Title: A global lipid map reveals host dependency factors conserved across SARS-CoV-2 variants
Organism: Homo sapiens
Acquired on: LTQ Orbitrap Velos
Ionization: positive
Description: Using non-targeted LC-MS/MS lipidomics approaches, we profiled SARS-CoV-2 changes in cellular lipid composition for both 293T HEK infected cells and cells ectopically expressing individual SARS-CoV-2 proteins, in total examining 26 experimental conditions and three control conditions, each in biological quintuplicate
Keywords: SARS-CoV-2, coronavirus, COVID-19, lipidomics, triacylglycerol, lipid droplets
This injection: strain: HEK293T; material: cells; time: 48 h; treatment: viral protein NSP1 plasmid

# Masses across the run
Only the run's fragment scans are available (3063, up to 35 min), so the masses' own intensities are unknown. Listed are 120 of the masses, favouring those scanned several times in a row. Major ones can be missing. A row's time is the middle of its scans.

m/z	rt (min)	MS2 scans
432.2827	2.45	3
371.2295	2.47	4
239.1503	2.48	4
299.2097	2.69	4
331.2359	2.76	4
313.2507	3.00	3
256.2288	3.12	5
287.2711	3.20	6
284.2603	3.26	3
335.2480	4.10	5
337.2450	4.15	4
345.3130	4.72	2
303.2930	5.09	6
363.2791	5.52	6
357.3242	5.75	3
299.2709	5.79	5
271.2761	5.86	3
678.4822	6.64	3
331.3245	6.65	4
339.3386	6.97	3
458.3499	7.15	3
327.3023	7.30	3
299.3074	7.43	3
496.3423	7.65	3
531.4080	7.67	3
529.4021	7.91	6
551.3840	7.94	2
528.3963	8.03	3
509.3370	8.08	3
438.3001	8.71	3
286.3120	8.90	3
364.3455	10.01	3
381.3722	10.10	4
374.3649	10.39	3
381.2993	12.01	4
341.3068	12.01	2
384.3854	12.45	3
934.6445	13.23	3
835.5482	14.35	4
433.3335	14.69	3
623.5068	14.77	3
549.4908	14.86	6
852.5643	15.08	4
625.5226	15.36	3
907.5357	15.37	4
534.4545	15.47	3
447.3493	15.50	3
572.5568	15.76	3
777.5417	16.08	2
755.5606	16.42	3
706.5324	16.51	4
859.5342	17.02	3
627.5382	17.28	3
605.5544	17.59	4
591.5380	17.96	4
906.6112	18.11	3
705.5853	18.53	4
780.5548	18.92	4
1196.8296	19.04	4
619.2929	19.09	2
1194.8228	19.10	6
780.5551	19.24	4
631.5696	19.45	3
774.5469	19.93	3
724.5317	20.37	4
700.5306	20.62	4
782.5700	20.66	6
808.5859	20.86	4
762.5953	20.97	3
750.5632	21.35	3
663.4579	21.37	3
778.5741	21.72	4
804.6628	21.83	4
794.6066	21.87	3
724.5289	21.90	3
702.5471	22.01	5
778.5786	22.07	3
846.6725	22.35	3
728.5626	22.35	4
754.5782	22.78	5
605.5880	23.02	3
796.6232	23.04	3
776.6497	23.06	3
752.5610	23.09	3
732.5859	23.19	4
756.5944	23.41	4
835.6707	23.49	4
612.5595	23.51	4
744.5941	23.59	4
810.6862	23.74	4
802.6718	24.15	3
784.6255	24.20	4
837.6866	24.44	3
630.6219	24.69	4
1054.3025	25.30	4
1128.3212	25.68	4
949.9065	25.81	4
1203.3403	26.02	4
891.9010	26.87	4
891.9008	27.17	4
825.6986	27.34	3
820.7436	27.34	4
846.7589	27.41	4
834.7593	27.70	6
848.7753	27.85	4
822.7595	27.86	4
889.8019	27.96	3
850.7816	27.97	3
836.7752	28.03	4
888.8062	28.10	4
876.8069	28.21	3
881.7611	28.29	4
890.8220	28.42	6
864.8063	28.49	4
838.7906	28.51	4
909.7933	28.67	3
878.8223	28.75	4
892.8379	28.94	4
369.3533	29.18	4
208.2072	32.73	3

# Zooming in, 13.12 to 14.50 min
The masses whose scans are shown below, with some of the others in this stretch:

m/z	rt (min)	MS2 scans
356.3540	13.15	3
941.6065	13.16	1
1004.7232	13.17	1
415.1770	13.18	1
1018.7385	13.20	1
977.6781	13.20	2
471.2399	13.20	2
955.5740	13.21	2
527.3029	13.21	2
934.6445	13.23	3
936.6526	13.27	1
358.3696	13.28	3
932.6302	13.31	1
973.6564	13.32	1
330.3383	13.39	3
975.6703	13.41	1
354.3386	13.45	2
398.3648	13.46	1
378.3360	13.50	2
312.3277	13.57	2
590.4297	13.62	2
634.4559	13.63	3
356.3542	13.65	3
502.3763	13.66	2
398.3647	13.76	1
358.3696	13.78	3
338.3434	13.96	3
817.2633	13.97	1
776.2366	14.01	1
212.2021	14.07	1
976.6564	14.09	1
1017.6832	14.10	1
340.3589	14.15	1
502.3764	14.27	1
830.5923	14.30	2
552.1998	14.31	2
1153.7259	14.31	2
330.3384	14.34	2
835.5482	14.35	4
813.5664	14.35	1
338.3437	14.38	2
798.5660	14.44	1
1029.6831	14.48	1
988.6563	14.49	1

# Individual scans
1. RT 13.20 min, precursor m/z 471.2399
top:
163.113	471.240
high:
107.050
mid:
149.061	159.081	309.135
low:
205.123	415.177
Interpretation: Ion formula C27H35O7+; adduct and structure open. Confidence 0.97.
Peak formulas, by exact mass: 471.240: C27H35O7+ precursor; 415.177: C23H27O7+ loss of C4H8; 309.135: C16H21O6+ loss of C11H14O; 205.123: C13H17O2+; 163.113: C11H15O+; 159.081: C11H11O+; 149.061: C9H9O2+; 107.050: C7H7O+

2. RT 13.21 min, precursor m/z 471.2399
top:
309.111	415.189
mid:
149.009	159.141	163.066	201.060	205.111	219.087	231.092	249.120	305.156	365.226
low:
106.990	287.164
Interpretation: Ion formula C27H35O7+; adduct and structure open. A better scan would help confirm this.

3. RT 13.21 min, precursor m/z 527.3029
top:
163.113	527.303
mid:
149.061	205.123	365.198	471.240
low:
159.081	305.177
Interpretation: Best ion formula, uncertain: C31H43O7+. Confidence 0.90.
Peak formulas, by exact mass: 527.303: C31H43O7+ precursor; 471.240: C27H35O7+ loss of C4H8; 365.198: C20H29O6+ loss of C11H14O; 305.177: C18H25O4+; 205.123: C13H17O2+; 163.113: C11H15O+; 159.081: C11H11O+; 149.061: C9H9O2+

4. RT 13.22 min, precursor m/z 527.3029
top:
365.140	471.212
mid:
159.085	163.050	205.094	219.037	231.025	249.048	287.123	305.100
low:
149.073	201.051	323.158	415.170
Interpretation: Best ion formula, uncertain: C31H43O7+. A better scan would help confirm this. Some main peaks are unassigned, so the spectrum may be mixed.

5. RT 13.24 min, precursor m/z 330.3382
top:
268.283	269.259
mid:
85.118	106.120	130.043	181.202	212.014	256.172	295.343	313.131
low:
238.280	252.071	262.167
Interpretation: Ion formula C20H44NO2+; adduct and structure open. A better scan would help confirm this. Some main peaks are unassigned, so the spectrum may be mixed.

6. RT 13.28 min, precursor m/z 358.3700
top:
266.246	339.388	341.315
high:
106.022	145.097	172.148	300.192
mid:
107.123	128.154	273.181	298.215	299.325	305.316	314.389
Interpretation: Best ion formula, uncertain: C22H48NO2+.

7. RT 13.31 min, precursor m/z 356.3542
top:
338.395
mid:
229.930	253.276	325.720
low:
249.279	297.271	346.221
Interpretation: Ion formula C22H46NO2+; adduct and structure open. Some main peaks are unassigned, so the spectrum may be mixed.

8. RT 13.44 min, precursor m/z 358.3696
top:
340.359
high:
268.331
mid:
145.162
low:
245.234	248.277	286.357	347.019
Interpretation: Ion formula C22H48NO2+; adduct and structure open. Confidence 0.95.
Peak formulas, by exact mass: 340.359: C22H46NO+ loss of H2O

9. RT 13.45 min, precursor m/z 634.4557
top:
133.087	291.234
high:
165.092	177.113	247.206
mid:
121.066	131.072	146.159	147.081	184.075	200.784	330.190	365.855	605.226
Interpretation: [M+NH4]+ of C33H60O10: Nonoxynol-9, CCCCCCCCCc1ccc(OCCOCCOCCOCCOCCOCCOCCOCCOCCO)cc1, or an isomer much like it. Confidence 0.97. Class: Phenol ethers.
Chance of each structure for C33H60O10 [M+NH4]+: 0.32 Nonoxynol-9, CCCCCCCCCc1ccc(OCCOCCOCCOCCOCCOCCOCCOCCOCCO)cc1; 0.06 CCC(C)CC(C)(CC)c1ccc(OCCOCCOCCOCCOCCOCCOCCOCCOCCO)cc1; 0.05 CCC(C)CCC(CC)c1ccc(OCCOCCOCCOCCOCCOCCOCCOCCOCCO)cc1; 0.04 CCCCCCC(C)(C)c1ccc(OCCOCCOCCOCCOCCOCCOCCOCCOCCO)cc1; 0.53 something else
Peak formulas, by exact mass: 291.234: C19H31O2+; 247.206: C17H27O+; 177.113: C8H17O4+; 165.092: C10H13O2+; 147.081: C10H11O+; 133.087: C6H13O3+; 131.072: C6H11O3+; 121.066: C8H9O+

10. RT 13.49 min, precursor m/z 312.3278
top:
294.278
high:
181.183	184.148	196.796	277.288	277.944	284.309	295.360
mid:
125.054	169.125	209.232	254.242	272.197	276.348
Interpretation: Best ion formula, uncertain: C20H42NO+. Some main peaks are unassigned, so the spectrum may be mixed.

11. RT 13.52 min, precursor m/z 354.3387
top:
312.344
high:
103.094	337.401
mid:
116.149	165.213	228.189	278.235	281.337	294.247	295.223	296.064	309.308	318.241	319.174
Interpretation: Best ion formula, uncertain: C22H44NO2+. Some main peaks are unassigned, so the spectrum may be mixed.

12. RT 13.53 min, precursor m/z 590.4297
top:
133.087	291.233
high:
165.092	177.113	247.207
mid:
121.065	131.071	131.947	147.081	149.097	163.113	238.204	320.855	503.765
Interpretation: [M+NH4]+ of C31H56O9; a weak lead is CCCCCCCCCc1ccc(OCCOCCOCCOCCOCCOCCOCCOCCO)cc1 or something close to it. Confidence 0.52.
Chance of each structure for C31H56O9 [M+NH4]+: 0.33 CCCCCCCCCc1ccc(OCCOCCOCCOCCOCCOCCOCCOCCO)cc1; 0.04 CCC(C)CCC(CC)c1ccc(OCCOCCOCCOCCOCCOCCOCCOCCO)cc1; 0.04 CCCCCCC(C)(C)c1ccc(OCCOCCOCCOCCOCCOCCOCCOCCO)cc1; 0.03 CCCCC(CCCC)c1ccc(OCCOCCOCCOCCOCCOCCOCCOCCO)cc1; 0.56 something else
Peak formulas, by exact mass: 291.233: C19H31O2+; 247.207: C17H27O+; 165.092: C10H13O2+; 163.113: C11H15O+; 149.097: C10H13O+; 147.081: C10H11O+; 131.071: C6H11O3+; 121.065: C8H9O+

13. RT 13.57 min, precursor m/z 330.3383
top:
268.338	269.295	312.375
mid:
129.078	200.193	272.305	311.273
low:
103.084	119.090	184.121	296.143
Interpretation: Ion formula C20H44NO2+; adduct and structure open. A better scan would help confirm this. Some main peaks are unassigned, so the spectrum may be mixed.

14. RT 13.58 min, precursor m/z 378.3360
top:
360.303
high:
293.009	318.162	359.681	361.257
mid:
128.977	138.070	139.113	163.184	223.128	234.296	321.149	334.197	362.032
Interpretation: Ion formula C22H45NNaO2+; adduct and structure open. This ion alone may not settle the call. Some main peaks are unassigned, so the spectrum may be mixed.

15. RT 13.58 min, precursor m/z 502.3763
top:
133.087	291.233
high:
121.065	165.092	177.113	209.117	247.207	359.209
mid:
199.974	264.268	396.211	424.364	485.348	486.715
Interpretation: [M+NH4]+ of C27H48O7; a weak lead is CCCCCCCCCc1ccc(OCCOCCOCCOCCOCCOCCO)cc1 or something close to it. Confidence 0.51. Class: Benzene and substituted derivatives.
Chance of each structure for C27H48O7 [M+NH4]+: 0.37 CCCCCCCCCc1ccc(OCCOCCOCCOCCOCCOCCO)cc1; 0.29 CCCCCCC(C)(C)c1ccc(OCCOCCOCCOCCOCCOCCO)cc1; 0.04 CCC(C)CCC(CC)c1ccc(OCCOCCOCCOCCOCCOCCO)cc1; 0.30 something else
Peak formulas, by exact mass: 359.209: C18H31O7+ loss of C9H21N; 247.207: C17H27O+; 209.117: C12H17O3+; 165.092: C10H13O2+; 121.065: C8H9O+

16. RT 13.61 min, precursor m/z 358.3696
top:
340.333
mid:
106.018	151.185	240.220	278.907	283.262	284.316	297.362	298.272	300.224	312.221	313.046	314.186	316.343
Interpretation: Best ion formula, uncertain: C22H48NO2+.

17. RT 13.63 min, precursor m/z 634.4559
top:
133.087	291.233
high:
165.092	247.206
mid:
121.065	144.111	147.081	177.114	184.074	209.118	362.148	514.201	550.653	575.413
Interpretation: [M+NH4]+ of C33H60O10: Nonoxynol-9, CCCCCCCCCc1ccc(OCCOCCOCCOCCOCCOCCOCCOCCOCCO)cc1, or an isomer much like it. Confidence 0.97.
Chance of each structure for C33H60O10 [M+NH4]+: 0.32 Nonoxynol-9, CCCCCCCCCc1ccc(OCCOCCOCCOCCOCCOCCOCCOCCOCCO)cc1; 0.06 CCC(C)CC(C)(CC)c1ccc(OCCOCCOCCOCCOCCOCCOCCOCCOCCO)cc1; 0.05 CCC(C)CCC(CC)c1ccc(OCCOCCOCCOCCOCCOCCOCCOCCOCCO)cc1; 0.04 CCCCCCC(C)(C)c1ccc(OCCOCCOCCOCCOCCOCCOCCOCCOCCO)cc1; 0.53 something else
Peak formulas, by exact mass: 291.233: C19H31O2+; 247.206: C17H27O+; 209.118: C12H17O3+; 177.114: C8H17O4+; 165.092: C10H13O2+; 147.081: C10H11O+; 133.087: C6H13O3+; 121.065: C8H9O+

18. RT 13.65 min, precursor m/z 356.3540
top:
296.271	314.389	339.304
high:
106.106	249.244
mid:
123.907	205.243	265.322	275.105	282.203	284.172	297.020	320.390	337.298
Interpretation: Best ion formula, uncertain: C22H46NO2+. Some main peaks are unassigned, so the spectrum may be mixed.

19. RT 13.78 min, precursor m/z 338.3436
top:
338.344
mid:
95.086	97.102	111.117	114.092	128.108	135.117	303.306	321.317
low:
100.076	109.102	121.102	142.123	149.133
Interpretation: C22H43NO, seen as [M+H]+: FA 22:1 amide.
Peak formulas, by exact mass: 338.344: C22H44NO+ precursor; 321.317: C22H41O+ loss of NH3; 303.306: C22H39+ loss of H2O + NH3; 149.133: C11H17+; 142.123: C8H16NO+ loss of C14H28; 135.117: C10H15+; 128.108: C7H14NO+; 121.102: C9H13+; 114.092: C6H12NO+; 111.117: C8H15+; 109.102: C8H13+; 97.102: C7H13+

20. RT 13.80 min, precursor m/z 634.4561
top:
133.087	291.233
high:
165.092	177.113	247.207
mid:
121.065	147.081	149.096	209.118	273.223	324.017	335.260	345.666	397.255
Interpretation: [M+NH4]+ of C33H60O10: Nonoxynol-9, CCCCCCCCCc1ccc(OCCOCCOCCOCCOCCOCCOCCOCCOCCO)cc1, or an isomer much like it. Confidence 0.97. Class: Phenol ethers.
Chance of each structure for C33H60O10 [M+NH4]+: 0.32 Nonoxynol-9, CCCCCCCCCc1ccc(OCCOCCOCCOCCOCCOCCOCCOCCOCCO)cc1; 0.06 CCC(C)CC(C)(CC)c1ccc(OCCOCCOCCOCCOCCOCCOCCOCCOCCO)cc1; 0.05 CCC(C)CCC(CC)c1ccc(OCCOCCOCCOCCOCCOCCOCCOCCOCCO)cc1; 0.04 CCCCCCC(C)(C)c1ccc(OCCOCCOCCOCCOCCOCCOCCOCCOCCO)cc1; 0.53 something else
Peak formulas, by exact mass: 335.260: C21H35O3+; 291.233: C19H31O2+; 273.223: C19H29O+; 247.207: C17H27O+; 209.118: C12H17O3+; 177.113: C8H17O4+; 165.092: C10H13O2+; 149.096: C10H13O+; 147.081: C10H11O+; 133.087: C6H13O3+; 121.065: C8H9O+

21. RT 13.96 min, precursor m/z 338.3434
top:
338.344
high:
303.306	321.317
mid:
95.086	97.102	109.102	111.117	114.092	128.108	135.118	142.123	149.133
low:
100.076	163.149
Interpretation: [M+H]+ of FA 22:1 amide, C22H43NO; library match, given at the level the spectrum supports.
Peak formulas, by exact mass: 338.344: C22H44NO+ precursor; 321.317: C22H41O+ loss of NH3; 303.306: C22H39+ loss of H2O + NH3; 163.149: C12H19+; 149.133: C11H17+; 142.123: C8H16NO+ loss of C14H28; 135.118: C10H15+; 128.108: C7H14NO+; 114.092: C6H12NO+; 111.117: C8H15+; 109.102: C8H13+; 97.102: C7H13+

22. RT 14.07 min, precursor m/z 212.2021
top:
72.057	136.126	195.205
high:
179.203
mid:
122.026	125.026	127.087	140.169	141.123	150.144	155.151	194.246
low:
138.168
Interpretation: Ion formula C13H26NO+; adduct and structure open. Confidence 0.92.

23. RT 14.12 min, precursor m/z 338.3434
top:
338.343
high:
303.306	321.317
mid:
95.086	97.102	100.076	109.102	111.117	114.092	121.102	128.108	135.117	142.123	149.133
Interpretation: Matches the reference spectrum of FA 22:1 amide: C22H43NO, ion [M+H]+. (fatty acid amide).
Peak formulas, by exact mass: 338.343: C22H44NO+ precursor; 321.317: C22H41O+ loss of NH3; 303.306: C22H39+ loss of H2O + NH3; 149.133: C11H17+; 142.123: C8H16NO+ loss of C14H28; 135.117: C10H15+; 128.108: C7H14NO+; 121.102: C9H13+; 114.092: C6H12NO+; 111.117: C8H15+; 109.102: C8H13+; 97.102: C7H13+

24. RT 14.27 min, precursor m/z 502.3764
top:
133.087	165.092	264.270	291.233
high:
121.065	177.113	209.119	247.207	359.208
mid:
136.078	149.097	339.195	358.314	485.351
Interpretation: Ion formula C27H52NO7+; adduct and structure open. Confidence 1.00. Class: Benzene and substituted derivatives.
Peak formulas, by exact mass: 485.351: C27H49O7+ loss of NH3; 359.208: C18H31O7+ loss of C9H21N; 358.314: C24H40NO+; 264.270: C18H34N+; 247.207: C17H27O+; 209.119: C12H17O3+; 165.092: C10H13O2+; 149.097: C10H13O+; 121.065: C8H9O+

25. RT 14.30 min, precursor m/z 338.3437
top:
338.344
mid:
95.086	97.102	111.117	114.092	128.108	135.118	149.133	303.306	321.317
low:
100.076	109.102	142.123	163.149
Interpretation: Lipid FA 22:1 amide (C22H43NO, [M+H]+), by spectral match.
Peak formulas, by exact mass: 338.344: C22H44NO+ precursor; 321.317: C22H41O+ loss of NH3; 303.306: C22H39+ loss of H2O + NH3; 163.149: C12H19+; 149.133: C11H17+; 142.123: C8H16NO+ loss of C14H28; 135.118: C10H15+; 128.108: C7H14NO+; 114.092: C6H12NO+; 111.117: C8H15+; 109.102: C8H13+; 97.102: C7H13+

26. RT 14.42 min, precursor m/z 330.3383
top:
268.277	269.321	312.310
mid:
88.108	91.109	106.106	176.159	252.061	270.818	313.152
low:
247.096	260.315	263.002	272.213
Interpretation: Ion formula C20H44NO2+; adduct and structure open. Confidence 0.96.
Chance of each structure for C20H40O2 [M+NH4]+: 0.20 eicosanoate, CCCCCCCCCCCCCCCCCCCC(=O)O; 0.03 ethyl stearate, CCCCCCCCCCCCCCCCCC(=O)OCC; 0.77 something else
Peak formulas, by exact mass: 269.321: C19H41+ loss of CH3NO2

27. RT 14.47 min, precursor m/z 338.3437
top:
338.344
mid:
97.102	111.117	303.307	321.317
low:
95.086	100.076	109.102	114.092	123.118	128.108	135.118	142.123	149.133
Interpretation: Lipid FA 22:1 amide (C22H43NO, [M+H]+), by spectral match. Class: fatty acid amide.
Peak formulas, by exact mass: 338.344: C22H44NO+ precursor; 321.317: C22H41O+ loss of NH3; 303.307: C22H39+ loss of H2O + NH3; 149.133: C11H17+; 142.123: C8H16NO+ loss of C14H28; 135.118: C10H15+; 128.108: C7H14NO+; 123.118: C9H15+; 114.092: C6H12NO+; 111.117: C8H15+; 109.102: C8H13+; 100.076: C5H10NO+; 97.102: C7H13+; 95.086: C7H11+

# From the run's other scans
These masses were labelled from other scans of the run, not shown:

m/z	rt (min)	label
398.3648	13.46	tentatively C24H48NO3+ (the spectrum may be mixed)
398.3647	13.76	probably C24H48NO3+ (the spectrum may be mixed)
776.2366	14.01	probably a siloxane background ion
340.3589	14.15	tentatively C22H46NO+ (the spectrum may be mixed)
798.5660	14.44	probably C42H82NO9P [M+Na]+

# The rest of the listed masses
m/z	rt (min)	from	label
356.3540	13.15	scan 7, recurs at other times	probably C22H46NO2+ (the spectrum may be mixed) (perhaps background, or a peak's tail)
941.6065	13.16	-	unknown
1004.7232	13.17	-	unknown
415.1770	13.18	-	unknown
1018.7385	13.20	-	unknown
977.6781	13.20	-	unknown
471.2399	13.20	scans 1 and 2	C27H35O7+
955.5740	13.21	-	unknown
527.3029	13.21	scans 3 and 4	tentatively C31H43O7+
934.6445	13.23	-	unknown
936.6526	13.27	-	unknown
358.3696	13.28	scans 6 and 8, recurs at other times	tentatively C22H48NO2+ (perhaps background, or a peak's tail)
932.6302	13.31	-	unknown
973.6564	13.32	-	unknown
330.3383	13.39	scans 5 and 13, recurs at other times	probably C20H44NO2+ (the spectrum may be mixed) (perhaps background, or a peak's tail)
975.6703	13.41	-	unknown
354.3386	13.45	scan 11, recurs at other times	tentatively C22H44NO2+ (the spectrum may be mixed) (perhaps background, or a peak's tail)
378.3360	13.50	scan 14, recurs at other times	probably C22H45NNaO2+ (the spectrum may be mixed) (perhaps background, or a peak's tail)
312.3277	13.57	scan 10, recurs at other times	tentatively C20H42NO+ (the spectrum may be mixed) (perhaps background, or a peak's tail)
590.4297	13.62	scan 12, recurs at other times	tentatively CCCCCCCCCc1ccc(OCCOCCOCCOCCOCCOCCOCCOCCO)cc1 or an isomer, C31H56O9 [M+NH4]+, usually a lab contaminant (perhaps background, or a peak's tail)
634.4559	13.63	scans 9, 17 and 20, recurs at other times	Nonoxynol-9 or an isomer, C33H60O10 [M+NH4]+, usually a lab contaminant (perhaps background, or a peak's tail)
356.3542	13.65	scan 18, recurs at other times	tentatively C22H46NO2+ (the spectrum may be mixed) (perhaps background, or a peak's tail)
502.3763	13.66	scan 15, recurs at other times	tentatively CCCCCCCCCc1ccc(OCCOCCOCCOCCOCCOCCO)cc1 or an isomer, C27H48O7 [M+NH4]+, usually a lab contaminant (perhaps background, or a peak's tail)
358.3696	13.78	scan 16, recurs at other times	tentatively C22H48NO2+ (perhaps background, or a peak's tail)
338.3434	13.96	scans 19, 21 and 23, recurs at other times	putatively FA 22:1 amide, C22H43NO [M+H]+, usually a lab contaminant (perhaps background, or a peak's tail)
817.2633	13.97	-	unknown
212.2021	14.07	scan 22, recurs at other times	C13H26NO+ (perhaps background, or a peak's tail)
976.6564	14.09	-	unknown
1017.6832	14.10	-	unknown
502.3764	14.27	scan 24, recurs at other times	C27H52NO7+ (perhaps background, or a peak's tail)
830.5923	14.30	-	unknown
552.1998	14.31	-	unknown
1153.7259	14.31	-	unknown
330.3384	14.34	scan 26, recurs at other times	C20H44NO2+ (perhaps background, or a peak's tail)
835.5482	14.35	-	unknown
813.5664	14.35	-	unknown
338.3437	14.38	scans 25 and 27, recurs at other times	putatively FA 22:1 amide, C22H43NO [M+H]+, usually a lab contaminant (perhaps background, or a peak's tail)
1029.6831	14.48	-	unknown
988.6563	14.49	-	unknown